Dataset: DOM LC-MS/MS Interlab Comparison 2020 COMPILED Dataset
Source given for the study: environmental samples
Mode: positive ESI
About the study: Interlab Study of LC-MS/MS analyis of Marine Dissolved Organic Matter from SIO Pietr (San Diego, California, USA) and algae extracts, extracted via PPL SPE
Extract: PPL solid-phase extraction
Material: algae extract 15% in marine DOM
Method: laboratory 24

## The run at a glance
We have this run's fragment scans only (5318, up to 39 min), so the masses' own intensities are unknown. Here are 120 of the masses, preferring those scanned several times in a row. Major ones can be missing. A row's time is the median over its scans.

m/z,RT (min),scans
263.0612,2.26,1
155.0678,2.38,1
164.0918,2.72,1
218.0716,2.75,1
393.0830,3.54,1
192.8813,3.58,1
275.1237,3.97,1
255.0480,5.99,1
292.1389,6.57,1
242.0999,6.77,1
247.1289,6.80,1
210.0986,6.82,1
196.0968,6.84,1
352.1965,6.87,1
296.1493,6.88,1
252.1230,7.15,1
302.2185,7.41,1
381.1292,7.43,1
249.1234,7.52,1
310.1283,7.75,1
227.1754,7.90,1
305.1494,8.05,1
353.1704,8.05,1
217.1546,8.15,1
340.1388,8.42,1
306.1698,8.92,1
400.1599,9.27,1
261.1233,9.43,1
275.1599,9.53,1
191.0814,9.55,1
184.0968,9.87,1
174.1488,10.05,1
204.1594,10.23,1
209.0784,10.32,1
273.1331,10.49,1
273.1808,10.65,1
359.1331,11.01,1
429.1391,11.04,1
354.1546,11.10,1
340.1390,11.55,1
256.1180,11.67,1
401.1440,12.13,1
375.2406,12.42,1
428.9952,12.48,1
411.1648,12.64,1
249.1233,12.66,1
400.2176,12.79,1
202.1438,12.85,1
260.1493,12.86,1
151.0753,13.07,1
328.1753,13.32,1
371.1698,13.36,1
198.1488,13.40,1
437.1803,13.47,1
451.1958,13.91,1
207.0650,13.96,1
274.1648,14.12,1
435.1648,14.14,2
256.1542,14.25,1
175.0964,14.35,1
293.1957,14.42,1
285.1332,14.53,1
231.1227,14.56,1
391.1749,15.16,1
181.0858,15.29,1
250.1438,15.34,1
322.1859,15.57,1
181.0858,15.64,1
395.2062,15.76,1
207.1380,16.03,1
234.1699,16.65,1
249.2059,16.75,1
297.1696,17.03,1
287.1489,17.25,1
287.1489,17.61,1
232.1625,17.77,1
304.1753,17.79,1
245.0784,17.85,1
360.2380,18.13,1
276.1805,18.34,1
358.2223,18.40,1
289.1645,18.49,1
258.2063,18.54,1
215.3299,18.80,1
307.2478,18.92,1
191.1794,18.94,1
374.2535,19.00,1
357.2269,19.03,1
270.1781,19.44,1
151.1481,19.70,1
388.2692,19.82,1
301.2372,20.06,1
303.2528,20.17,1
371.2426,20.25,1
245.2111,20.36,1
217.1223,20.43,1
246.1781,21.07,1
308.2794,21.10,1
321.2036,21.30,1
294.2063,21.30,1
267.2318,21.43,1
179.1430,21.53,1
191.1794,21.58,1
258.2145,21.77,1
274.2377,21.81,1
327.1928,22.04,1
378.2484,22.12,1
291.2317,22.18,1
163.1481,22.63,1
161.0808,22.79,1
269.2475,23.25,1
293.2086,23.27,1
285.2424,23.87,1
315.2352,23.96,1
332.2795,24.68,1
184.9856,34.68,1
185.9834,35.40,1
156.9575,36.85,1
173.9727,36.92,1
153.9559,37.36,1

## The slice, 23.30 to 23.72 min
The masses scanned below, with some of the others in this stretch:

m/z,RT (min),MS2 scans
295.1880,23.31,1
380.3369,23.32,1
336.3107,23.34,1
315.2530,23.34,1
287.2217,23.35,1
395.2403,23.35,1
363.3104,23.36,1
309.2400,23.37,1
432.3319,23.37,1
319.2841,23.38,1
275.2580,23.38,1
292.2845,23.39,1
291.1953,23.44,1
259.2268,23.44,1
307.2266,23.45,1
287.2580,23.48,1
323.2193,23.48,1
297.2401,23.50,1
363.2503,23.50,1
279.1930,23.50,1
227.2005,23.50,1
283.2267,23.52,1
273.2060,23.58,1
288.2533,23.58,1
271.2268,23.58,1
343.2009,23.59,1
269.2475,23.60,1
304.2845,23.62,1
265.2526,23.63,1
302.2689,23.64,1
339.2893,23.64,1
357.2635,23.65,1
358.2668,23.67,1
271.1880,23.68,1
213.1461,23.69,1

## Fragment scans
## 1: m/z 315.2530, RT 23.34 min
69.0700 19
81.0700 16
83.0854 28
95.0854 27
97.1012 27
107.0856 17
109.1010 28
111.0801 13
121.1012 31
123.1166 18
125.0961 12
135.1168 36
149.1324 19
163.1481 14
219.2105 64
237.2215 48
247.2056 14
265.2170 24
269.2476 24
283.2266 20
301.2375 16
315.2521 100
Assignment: Likely formula C18H34O4 ([M+H]+, ion C18H35O4+). Confidence 0.95.
Annotated peaks:
315.2521 = C18H35O4+ (precursor)
301.2375 = C17H33O4+ loss of CH2
283.2266 = C17H31O3+ loss of CH4O
269.2476 = C17H33O2+ loss of CH2O2
265.2170 = C17H29O2+
247.2056 = C17H27O+
237.2215 = C16H29O+ loss of C2H6O3
219.2105 = C16H27+
163.1481 = C12H19+
149.1324 = C11H17+
135.1168 = C10H15+
125.0961 = C8H13O+
123.1166 = C9H15+
121.1012 = C9H13+
111.0801 = C7H11O+
109.1010 = C8H13+
107.0856 = C8H11+
97.1012 = C7H13+
95.0854 = C7H11+
83.0854 = C6H11+
81.0700 = C6H9+
69.0700 = C5H9+

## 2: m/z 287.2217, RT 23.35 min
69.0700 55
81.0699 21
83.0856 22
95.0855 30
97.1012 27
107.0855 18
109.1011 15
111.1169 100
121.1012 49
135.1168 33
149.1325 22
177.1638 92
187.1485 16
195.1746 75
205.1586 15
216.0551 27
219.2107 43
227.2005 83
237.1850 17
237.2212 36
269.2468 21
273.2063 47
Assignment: Likely formula C16H30O4 ([M+H]+, ion C16H31O4+). Confidence 0.99. Class: Fatty Acyls.
Annotated peaks:
273.2063 = C15H29O4+ loss of CH2
237.1850 = C15H25O2+
227.2005 = C14H27O2+ loss of C2H4O2
205.1586 = C14H21O+
195.1746 = C13H23O+ loss of C3H8O3
187.1485 = C14H19+
177.1638 = C13H21+
149.1325 = C11H17+
135.1168 = C10H15+
121.1012 = C9H13+
111.1169 = C8H15+
109.1011 = C8H13+
107.0855 = C8H11+
97.1012 = C7H13+
95.0855 = C7H11+
83.0856 = C6H11+
81.0699 = C6H9+
69.0700 = C5H9+

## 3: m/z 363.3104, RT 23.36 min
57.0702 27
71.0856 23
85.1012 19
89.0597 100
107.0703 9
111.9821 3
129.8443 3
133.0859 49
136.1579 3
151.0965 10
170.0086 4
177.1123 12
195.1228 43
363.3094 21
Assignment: [M+H]+, C20H42O5, CCCCCCCCCCCCOCCOCCOCCOCCO, 3,6,9,12-Tetraoxatetracosan-1-ol [level 2] Chain isomers are possible.
Annotated peaks:
363.3094 = C20H43O5+ (precursor)
195.1228 = C8H19O5+
151.0965 = C6H15O4+
107.0703 = C4H11O3+
85.1012 = C6H13+
71.0856 = C5H11+
57.0702 = C4H9+

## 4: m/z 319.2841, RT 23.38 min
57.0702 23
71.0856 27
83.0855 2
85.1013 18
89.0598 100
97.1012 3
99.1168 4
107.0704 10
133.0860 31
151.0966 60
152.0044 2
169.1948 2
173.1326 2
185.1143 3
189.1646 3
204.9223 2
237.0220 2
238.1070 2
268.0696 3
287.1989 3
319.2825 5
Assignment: C18H38O4, seen as [M+H]+. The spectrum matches Triethylene Glycol Monododecyl Ether, C(COCCCCCCCCCCCC)OCCOCCO (MSI level 2). Chain isomers are possible.
Annotated peaks:
319.2825 = C18H39O4+ (precursor)
151.0966 = C6H15O4+
107.0704 = C4H11O3+
99.1168 = C7H15+
97.1012 = C7H13+
85.1013 = C6H13+
71.0856 = C5H11+
57.0702 = C4H9+

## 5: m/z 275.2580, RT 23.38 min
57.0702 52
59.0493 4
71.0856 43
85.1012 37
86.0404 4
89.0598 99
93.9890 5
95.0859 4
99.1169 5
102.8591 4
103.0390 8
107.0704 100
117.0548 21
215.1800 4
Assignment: Ion formula C16H35O3+; adduct and structure open. Confidence 1.00.
Annotated peaks:
107.0704 = C4H11O3+
99.1169 = C7H15+
85.1012 = C6H13+
71.0856 = C5H11+
59.0493 = C3H7O+
57.0702 = C4H9+

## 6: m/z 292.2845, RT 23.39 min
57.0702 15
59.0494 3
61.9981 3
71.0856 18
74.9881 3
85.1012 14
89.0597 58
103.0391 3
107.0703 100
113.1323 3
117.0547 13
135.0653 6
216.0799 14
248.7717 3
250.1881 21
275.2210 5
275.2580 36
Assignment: [M+NH4]+ of C16H34O3; a weak lead is 2-(2-dodecoxyethoxy)ethanol, CCCCCCCCCCCCOCCOCCO or something close to it. Confidence 0.51. Class: Organooxygen compounds.
Annotated peaks:
275.2580 = C16H35O3+ loss of NH3
107.0703 = C4H11O3+
85.1012 = C6H13+
71.0856 = C5H11+
57.0702 = C4H9+

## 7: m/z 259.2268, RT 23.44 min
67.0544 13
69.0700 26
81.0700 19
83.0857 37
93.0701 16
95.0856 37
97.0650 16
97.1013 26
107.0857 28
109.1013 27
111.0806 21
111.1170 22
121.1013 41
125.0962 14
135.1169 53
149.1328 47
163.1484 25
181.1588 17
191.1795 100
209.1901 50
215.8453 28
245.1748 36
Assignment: Likely formula C15H30O3 ([M+H]+, ion C15H31O3+). Confidence 0.98. Class: Fatty Acyls.
Annotated peaks:
209.1901 = C14H25O+
191.1795 = C14H23+
181.1588 = C12H21O+
163.1484 = C12H19+
135.1169 = C10H15+
125.0962 = C8H13O+
121.1013 = C9H13+
111.1170 = C8H15+
111.0806 = C7H11O+
109.1013 = C8H13+
107.0857 = C8H11+
97.1013 = C7H13+
97.0650 = C6H9O+
95.0856 = C7H11+
93.0701 = C7H9+
83.0857 = C6H11+
81.0700 = C6H9+
69.0700 = C5H9+
67.0544 = C5H7+

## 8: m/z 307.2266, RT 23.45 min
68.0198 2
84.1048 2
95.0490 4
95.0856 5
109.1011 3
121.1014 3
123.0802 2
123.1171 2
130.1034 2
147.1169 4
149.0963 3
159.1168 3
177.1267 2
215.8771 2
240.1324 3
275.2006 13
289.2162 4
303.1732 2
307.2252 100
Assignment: Ion formula C19H31O3+; adduct and structure open. Confidence 1.00.
Annotated peaks:
307.2252 = C19H31O3+ (precursor)
289.2162 = C19H29O2+ loss of H2O
275.2006 = C18H27O2+ loss of CH4O
177.1267 = C12H17O+
159.1168 = C12H15+
149.0963 = C10H13O+
147.1169 = C11H15+
123.1171 = C9H15+
123.0802 = C8H11O+
121.1014 = C9H13+
109.1011 = C8H13+
95.0856 = C7H11+
95.0490 = C6H7O+

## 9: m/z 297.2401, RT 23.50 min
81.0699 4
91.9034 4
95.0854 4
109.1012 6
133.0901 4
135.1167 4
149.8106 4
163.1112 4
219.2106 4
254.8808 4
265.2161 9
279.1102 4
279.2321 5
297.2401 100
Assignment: Ion formula C16H34NaO3+; adduct and structure open. This ion alone may not settle the call.

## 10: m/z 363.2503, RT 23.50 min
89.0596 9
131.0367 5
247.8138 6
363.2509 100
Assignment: Ion formula C20H36NaO4+; adduct and structure open. This ion alone may not settle the call.

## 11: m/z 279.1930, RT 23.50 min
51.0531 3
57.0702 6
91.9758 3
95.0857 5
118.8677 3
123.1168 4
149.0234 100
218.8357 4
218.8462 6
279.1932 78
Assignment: Ion formula C15H28NaO3+; adduct and structure open. This ion alone may not settle the call.

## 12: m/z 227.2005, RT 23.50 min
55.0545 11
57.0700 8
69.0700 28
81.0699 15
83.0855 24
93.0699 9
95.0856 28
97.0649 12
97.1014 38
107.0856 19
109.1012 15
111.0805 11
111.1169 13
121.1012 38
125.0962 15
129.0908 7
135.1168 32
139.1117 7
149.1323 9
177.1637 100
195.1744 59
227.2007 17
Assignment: Ion formula C14H27O2+; adduct and structure open. Confidence 1.00. Class: Fatty Acyls.
Annotated peaks:
227.2007 = C14H27O2+ (precursor)
195.1744 = C13H23O+ loss of CH4O
177.1637 = C13H21+
149.1323 = C11H17+
139.1117 = C9H15O+ loss of C5H12O
129.0908 = C7H13O2+ loss of C7H14
125.0962 = C8H13O+
121.1012 = C9H13+
111.1169 = C8H15+
111.0805 = C7H11O+
109.1012 = C8H13+
107.0856 = C8H11+
97.1014 = C7H13+
97.0649 = C6H9O+
95.0856 = C7H11+
93.0699 = C7H9+
83.0855 = C6H11+
81.0699 = C6H9+
69.0700 = C5H9+
57.0700 = C4H9+
55.0545 = C4H7+

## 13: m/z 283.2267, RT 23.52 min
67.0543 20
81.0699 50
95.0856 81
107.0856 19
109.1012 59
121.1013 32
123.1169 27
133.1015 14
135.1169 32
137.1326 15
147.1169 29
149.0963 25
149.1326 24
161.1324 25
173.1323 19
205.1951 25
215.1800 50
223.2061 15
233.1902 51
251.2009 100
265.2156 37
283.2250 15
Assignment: Ion formula C17H31O3+; adduct and structure open. Confidence 0.99.
Annotated peaks:
283.2250 = C17H31O3+ (precursor)
265.2156 = C17H29O2+ loss of H2O
251.2009 = C16H27O2+ loss of CH4O
233.1902 = C16H25O+
223.2061 = C15H27O+ loss of C2H4O2
215.1800 = C16H23+
205.1951 = C15H25+ loss of C2H6O3
149.1326 = C11H17+
149.0963 = C10H13O+
147.1169 = C11H15+
137.1326 = C10H17+
135.1169 = C10H15+
133.1015 = C10H13+
123.1169 = C9H15+
121.1013 = C9H13+
109.1012 = C8H13+
107.0856 = C8H11+
95.0856 = C7H11+
81.0699 = C6H9+
67.0543 = C5H7+

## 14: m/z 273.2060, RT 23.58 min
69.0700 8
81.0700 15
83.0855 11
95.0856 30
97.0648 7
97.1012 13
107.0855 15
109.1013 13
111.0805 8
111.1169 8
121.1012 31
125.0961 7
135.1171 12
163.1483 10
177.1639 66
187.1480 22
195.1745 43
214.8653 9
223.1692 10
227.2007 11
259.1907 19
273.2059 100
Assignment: Ion formula C15H29O4+; adduct and structure open. Confidence 1.00. Class: Fatty Acyls.
Annotated peaks:
273.2059 = C15H29O4+ (precursor)
259.1907 = C14H27O4+ loss of CH2
227.2007 = C14H27O2+ loss of CH2O2
223.1692 = C14H23O2+
195.1745 = C13H23O+ loss of C2H6O3
187.1480 = C14H19+
177.1639 = C13H21+
163.1483 = C12H19+
135.1171 = C10H15+
125.0961 = C8H13O+
121.1012 = C9H13+
111.1169 = C8H15+
111.0805 = C7H11O+
109.1013 = C8H13+
107.0855 = C8H11+
97.1012 = C7H13+
97.0648 = C6H9O+
95.0856 = C7H11+
83.0855 = C6H11+
81.0700 = C6H9+
69.0700 = C5H9+

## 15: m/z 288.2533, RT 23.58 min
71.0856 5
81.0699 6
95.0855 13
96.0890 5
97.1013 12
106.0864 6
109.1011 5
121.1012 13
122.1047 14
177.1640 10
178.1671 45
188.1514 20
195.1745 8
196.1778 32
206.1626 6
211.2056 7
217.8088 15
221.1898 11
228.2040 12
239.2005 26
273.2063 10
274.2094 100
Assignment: Likely formula C16H30O3 ([M+NH4]+, ion C16H34NO3+). Much of the strong signal is not assigned to this ion.

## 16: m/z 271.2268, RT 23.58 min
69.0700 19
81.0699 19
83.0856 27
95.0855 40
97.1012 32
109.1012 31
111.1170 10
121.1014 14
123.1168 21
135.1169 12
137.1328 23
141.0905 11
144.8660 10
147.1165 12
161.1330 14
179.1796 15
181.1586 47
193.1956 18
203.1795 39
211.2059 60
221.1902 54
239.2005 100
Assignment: Ion formula C16H31O3+; adduct and structure open. Confidence 1.00.
Annotated peaks:
239.2005 = C15H27O2+ loss of CH4O
221.1902 = C15H25O+
211.2059 = C14H27O+ loss of C2H4O2
203.1795 = C15H23+
193.1956 = C14H25+ loss of C2H6O3
181.1586 = C12H21O+ loss of C4H10O2
179.1796 = C13H23+ loss of C3H8O3
147.1165 = C11H15+
141.0905 = C8H13O2+
137.1328 = C10H17+
135.1169 = C10H15+
123.1168 = C9H15+
121.1014 = C9H13+
111.1170 = C8H15+
109.1012 = C8H13+
97.1012 = C7H13+
95.0855 = C7H11+
83.0856 = C6H11+
81.0699 = C6H9+
69.0700 = C5H9+

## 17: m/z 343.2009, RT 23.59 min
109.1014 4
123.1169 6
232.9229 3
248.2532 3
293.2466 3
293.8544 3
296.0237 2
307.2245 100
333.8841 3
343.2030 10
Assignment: Neutral losses: HCl to 307.2245. Small ions: 123.1169 C9H15+.

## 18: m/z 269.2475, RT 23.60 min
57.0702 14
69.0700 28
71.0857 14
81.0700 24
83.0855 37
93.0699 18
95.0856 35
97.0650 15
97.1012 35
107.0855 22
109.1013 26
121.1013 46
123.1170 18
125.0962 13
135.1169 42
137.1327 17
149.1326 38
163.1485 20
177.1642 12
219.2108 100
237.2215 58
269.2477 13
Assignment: Ion formula C17H33O2+; adduct and structure open. Confidence 1.00. Class: Fatty Acyls.
Chance of each structure for C17H34O3 [M+H-H2O]+:
methyl 7-hydroxyhexadecanoate, CCCCCCCCCC(O)CCCCCC(=O)OC: 7%
methyl 10-hydroxyhexadecanoate, CCCCCCC(O)CCCCCCCCC(=O)OC: 7%
methyl 8-hydroxyhexadecanoate, CCCCCCCCC(O)CCCCCCC(=O)OC: 6%
methyl 6-hydroxyhexadecanoate, CCCCCCCCCCC(O)CCCCC(=O)OC: 5%
methyl 9-hydroxyhexadecanoate, CCCCCCCC(O)CCCCCCCC(=O)OC: 3%
none of these: 72%
Annotated peaks:
269.2477 = C17H33O2+ (precursor)
237.2215 = C16H29O+ loss of CH4O
219.2108 = C16H27+
137.1327 = C10H17+
135.1169 = C10H15+
125.0962 = C8H13O+
123.1170 = C9H15+
121.1013 = C9H13+
109.1013 = C8H13+
107.0855 = C8H11+
97.1012 = C7H13+
97.0650 = C6H9O+
95.0856 = C7H11+
93.0699 = C7H9+
83.0855 = C6H11+
81.0700 = C6H9+
71.0857 = C5H11+
69.0700 = C5H9+
57.0702 = C4H9+

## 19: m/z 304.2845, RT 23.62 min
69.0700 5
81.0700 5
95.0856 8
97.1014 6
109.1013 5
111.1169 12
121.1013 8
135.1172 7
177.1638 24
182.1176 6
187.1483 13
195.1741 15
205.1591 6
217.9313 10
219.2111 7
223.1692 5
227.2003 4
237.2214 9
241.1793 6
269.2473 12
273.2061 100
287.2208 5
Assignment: Ion formula C17H38NO3+; adduct and structure open. This scan alone may not settle the call. Much of the strong signal is not assigned to this ion.

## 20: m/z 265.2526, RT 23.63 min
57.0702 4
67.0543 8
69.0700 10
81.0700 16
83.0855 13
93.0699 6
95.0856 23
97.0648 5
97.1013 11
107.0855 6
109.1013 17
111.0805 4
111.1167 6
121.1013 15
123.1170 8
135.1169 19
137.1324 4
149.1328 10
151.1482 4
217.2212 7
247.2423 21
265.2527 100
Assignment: Ion formula C18H33O+; adduct and structure open. Confidence 1.00. Class: Fatty Acyls.
Annotated peaks:
265.2527 = C18H33O+ (precursor)
247.2423 = C18H31+ loss of H2O
151.1482 = C11H19+
149.1328 = C11H17+
137.1324 = C10H17+
135.1169 = C10H15+
123.1170 = C9H15+
121.1013 = C9H13+
111.1167 = C8H15+
111.0805 = C7H11O+
109.1013 = C8H13+
107.0855 = C8H11+
97.1013 = C7H13+
97.0648 = C6H9O+
95.0856 = C7H11+
93.0699 = C7H9+
83.0855 = C6H11+
81.0700 = C6H9+
69.0700 = C5H9+
67.0543 = C5H7+
57.0702 = C4H9+

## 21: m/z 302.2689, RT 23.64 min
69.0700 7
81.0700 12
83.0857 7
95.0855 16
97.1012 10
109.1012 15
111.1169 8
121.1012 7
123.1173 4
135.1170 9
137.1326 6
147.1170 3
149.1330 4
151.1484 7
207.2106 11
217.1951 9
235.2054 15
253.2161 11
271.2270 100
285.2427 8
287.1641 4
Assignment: Ion formula C17H36NO3+; adduct and structure open. Confidence 1.00.
Annotated peaks:
285.2427 = C17H33O3+ loss of NH3
271.2270 = C16H31O3+ loss of CH5N
253.2161 = C16H29O2+
235.2054 = C16H27O+
217.1951 = C16H25+
207.2106 = C15H27+
151.1484 = C11H19+
149.1330 = C11H17+
137.1326 = C10H17+
135.1170 = C10H15+
121.1012 = C9H13+
111.1169 = C8H15+
109.1012 = C8H13+
97.1012 = C7H13+
95.0855 = C7H11+
83.0857 = C6H11+
81.0700 = C6H9+
69.0700 = C5H9+

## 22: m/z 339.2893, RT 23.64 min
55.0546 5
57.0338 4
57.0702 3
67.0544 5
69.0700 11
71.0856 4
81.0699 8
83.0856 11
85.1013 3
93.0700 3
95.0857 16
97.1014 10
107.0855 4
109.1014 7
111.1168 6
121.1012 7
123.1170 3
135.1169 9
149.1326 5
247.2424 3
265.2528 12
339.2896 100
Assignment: Ion formula C21H39O3+; adduct and structure open. Confidence 1.00.
Annotated peaks:
339.2896 = C21H39O3+ (precursor)
265.2528 = C18H33O+ loss of C3H6O2
247.2424 = C18H31+ loss of C3H8O3
149.1326 = C11H17+
135.1169 = C10H15+
123.1170 = C9H15+
121.1012 = C9H13+
111.1168 = C8H15+
109.1014 = C8H13+
107.0855 = C8H11+
97.1014 = C7H13+
95.0857 = C7H11+
93.0700 = C7H9+
85.1013 = C6H13+
83.0856 = C6H11+
81.0699 = C6H9+
71.0856 = C5H11+
69.0700 = C5H9+
67.0544 = C5H7+
57.0702 = C4H9+
57.0338 = C3H5O+
55.0546 = C4H7+

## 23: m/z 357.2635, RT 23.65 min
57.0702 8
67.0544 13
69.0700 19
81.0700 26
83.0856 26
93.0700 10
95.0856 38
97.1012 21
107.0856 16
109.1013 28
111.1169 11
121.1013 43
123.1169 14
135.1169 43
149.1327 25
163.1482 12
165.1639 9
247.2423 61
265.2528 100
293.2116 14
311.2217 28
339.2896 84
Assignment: Likely formula C20H36O5 ([M+H]+, ion C20H37O5+). Confidence 0.92.
Annotated peaks:
311.2217 = C18H31O4+ loss of C2H6O
293.2116 = C18H29O3+
265.2528 = C18H33O+ loss of C2H4O4
247.2423 = C18H31+
165.1639 = C12H21+
163.1482 = C12H19+
149.1327 = C11H17+
135.1169 = C10H15+
123.1169 = C9H15+
121.1013 = C9H13+
111.1169 = C8H15+
109.1013 = C8H13+
107.0856 = C8H11+
97.1012 = C7H13+
95.0856 = C7H11+
93.0700 = C7H9+
83.0856 = C6H11+
81.0700 = C6H9+
69.0700 = C5H9+
67.0544 = C5H7+
57.0702 = C4H9+

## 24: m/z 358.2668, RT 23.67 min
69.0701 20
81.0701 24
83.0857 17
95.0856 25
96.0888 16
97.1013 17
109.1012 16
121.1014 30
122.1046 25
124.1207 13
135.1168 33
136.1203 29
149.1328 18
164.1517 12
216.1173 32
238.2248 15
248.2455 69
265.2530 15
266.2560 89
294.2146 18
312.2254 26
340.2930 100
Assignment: Ion formula C20H37O5+; adduct and structure open. The selected precursor is its M+1 isotope peak.

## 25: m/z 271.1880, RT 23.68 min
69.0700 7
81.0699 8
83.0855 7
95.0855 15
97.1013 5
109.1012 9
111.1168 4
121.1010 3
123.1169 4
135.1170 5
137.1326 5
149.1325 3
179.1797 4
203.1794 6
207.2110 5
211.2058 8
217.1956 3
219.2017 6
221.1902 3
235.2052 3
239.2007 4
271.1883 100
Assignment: Likely formula C13H28O4 ([M+Na]+, ion C13H28NaO4+). This ion alone may not settle the call. Confidence 0.77.
Annotated peaks:
271.1883 = C13H28NaO4+ (precursor)
179.1797 = C13H23+
149.1325 = C11H17+
137.1326 = C10H17+
135.1170 = C10H15+
123.1169 = C9H15+
121.1010 = C9H13+
111.1168 = C8H15+
109.1012 = C8H13+
97.1013 = C7H13+
95.0855 = C7H11+
83.0855 = C6H11+
81.0699 = C6H9+
69.0700 = C5H9+

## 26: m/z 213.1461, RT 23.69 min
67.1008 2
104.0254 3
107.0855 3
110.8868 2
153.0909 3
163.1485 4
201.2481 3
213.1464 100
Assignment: Ion formula C10H22NaO3+; adduct and structure open. This ion alone may not settle the call.

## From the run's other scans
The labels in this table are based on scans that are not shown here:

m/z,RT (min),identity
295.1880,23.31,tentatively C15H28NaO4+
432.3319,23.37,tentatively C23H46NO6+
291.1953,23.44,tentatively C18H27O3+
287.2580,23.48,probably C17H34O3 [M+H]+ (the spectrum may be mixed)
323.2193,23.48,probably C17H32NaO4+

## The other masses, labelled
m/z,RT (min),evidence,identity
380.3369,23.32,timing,"probably [M+NH4]+ of the molecule that gives 363.3104 (putatively 3,6,9,12-Tetraoxatetracosan-1-ol or an isomer), usually a lab contaminant"
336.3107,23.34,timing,"probably [M+NH4]+ of the molecule that gives 319.2841 (putatively Triethylene Glycol Monododecyl Ether or an isomer), usually a lab contaminant"
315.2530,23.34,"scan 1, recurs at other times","probably C18H34O4 [M+H]+ (perhaps background, or a peak's tail)"
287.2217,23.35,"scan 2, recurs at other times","probably C16H30O4 [M+H]+ (perhaps background, or a peak's tail)"
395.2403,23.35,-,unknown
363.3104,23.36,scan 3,"putatively 3,6,9,12-Tetraoxatetracosan-1-ol or an isomer, C20H42O5 [M+H]+, usually a lab contaminant"
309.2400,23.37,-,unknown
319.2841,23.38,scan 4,"putatively Triethylene Glycol Monododecyl Ether or an isomer, C18H38O4 [M+H]+, usually a lab contaminant"
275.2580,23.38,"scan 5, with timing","probably [M+H]+ of the molecule that gives 292.2845 (tentatively 2-(2-dodecoxyethoxy)ethanol or an isomer), usually a lab contaminant"
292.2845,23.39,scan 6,"tentatively 2-(2-dodecoxyethoxy)ethanol or an isomer, C16H34O3 [M+NH4]+, usually a lab contaminant"
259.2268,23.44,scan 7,probably C15H30O3 [M+H]+
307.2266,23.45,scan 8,C19H31O3+
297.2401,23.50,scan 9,probably C16H34NaO3+
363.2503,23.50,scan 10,probably C20H36NaO4+
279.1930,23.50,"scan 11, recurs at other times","probably C15H28NaO3+ (perhaps background, or a peak's tail)"
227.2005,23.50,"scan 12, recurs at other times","C14H27O2+ (perhaps background, or a peak's tail)"
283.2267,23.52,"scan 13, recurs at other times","C17H31O3+ (perhaps background, or a peak's tail)"
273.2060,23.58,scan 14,C15H29O4+
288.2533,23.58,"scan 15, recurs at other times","probably C16H30O3 [M+NH4]+ (the spectrum may be mixed) (perhaps background, or a peak's tail)"
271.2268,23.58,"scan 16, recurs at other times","C16H31O3+ (perhaps background, or a peak's tail)"
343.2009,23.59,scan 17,unknown
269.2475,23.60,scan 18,C17H33O2+
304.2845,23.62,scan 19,probably C17H38NO3+ (the spectrum may be mixed)
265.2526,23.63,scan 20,C18H33O+
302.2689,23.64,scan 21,C17H36NO3+
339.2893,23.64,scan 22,C21H39O3+
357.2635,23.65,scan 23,probably C20H36O5 [M+H]+
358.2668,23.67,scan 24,perhaps an isotope peak of C20H37O5+
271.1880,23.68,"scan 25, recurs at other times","probably C13H28O4 [M+Na]+ (perhaps background, or a peak's tail)"
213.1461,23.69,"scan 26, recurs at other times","probably C10H22NaO3+ (perhaps background, or a peak's tail)"

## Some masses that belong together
- At 23.36 min, 2 masses probably come from one molecule, putatively 3,6,9,12-Tetraoxatetracosan-1-ol or an isomer (C20H42O5), usually a lab contaminant: 363.3104 [M+H]+ and 380.3369 [M+NH4]+.
- At 23.38 min, 2 masses probably come from one molecule, putatively Triethylene Glycol Monododecyl Ether or an isomer (C18H38O4), usually a lab contaminant: 319.2841 [M+H]+ and 336.3107 [M+NH4]+.
- At 23.39 min, 2 masses probably come from one molecule, tentatively 2-(2-dodecoxyethoxy)ethanol or an isomer (C16H34O3), usually a lab contaminant: 292.2845 [M+NH4]+ and 275.2580 [M+H]+.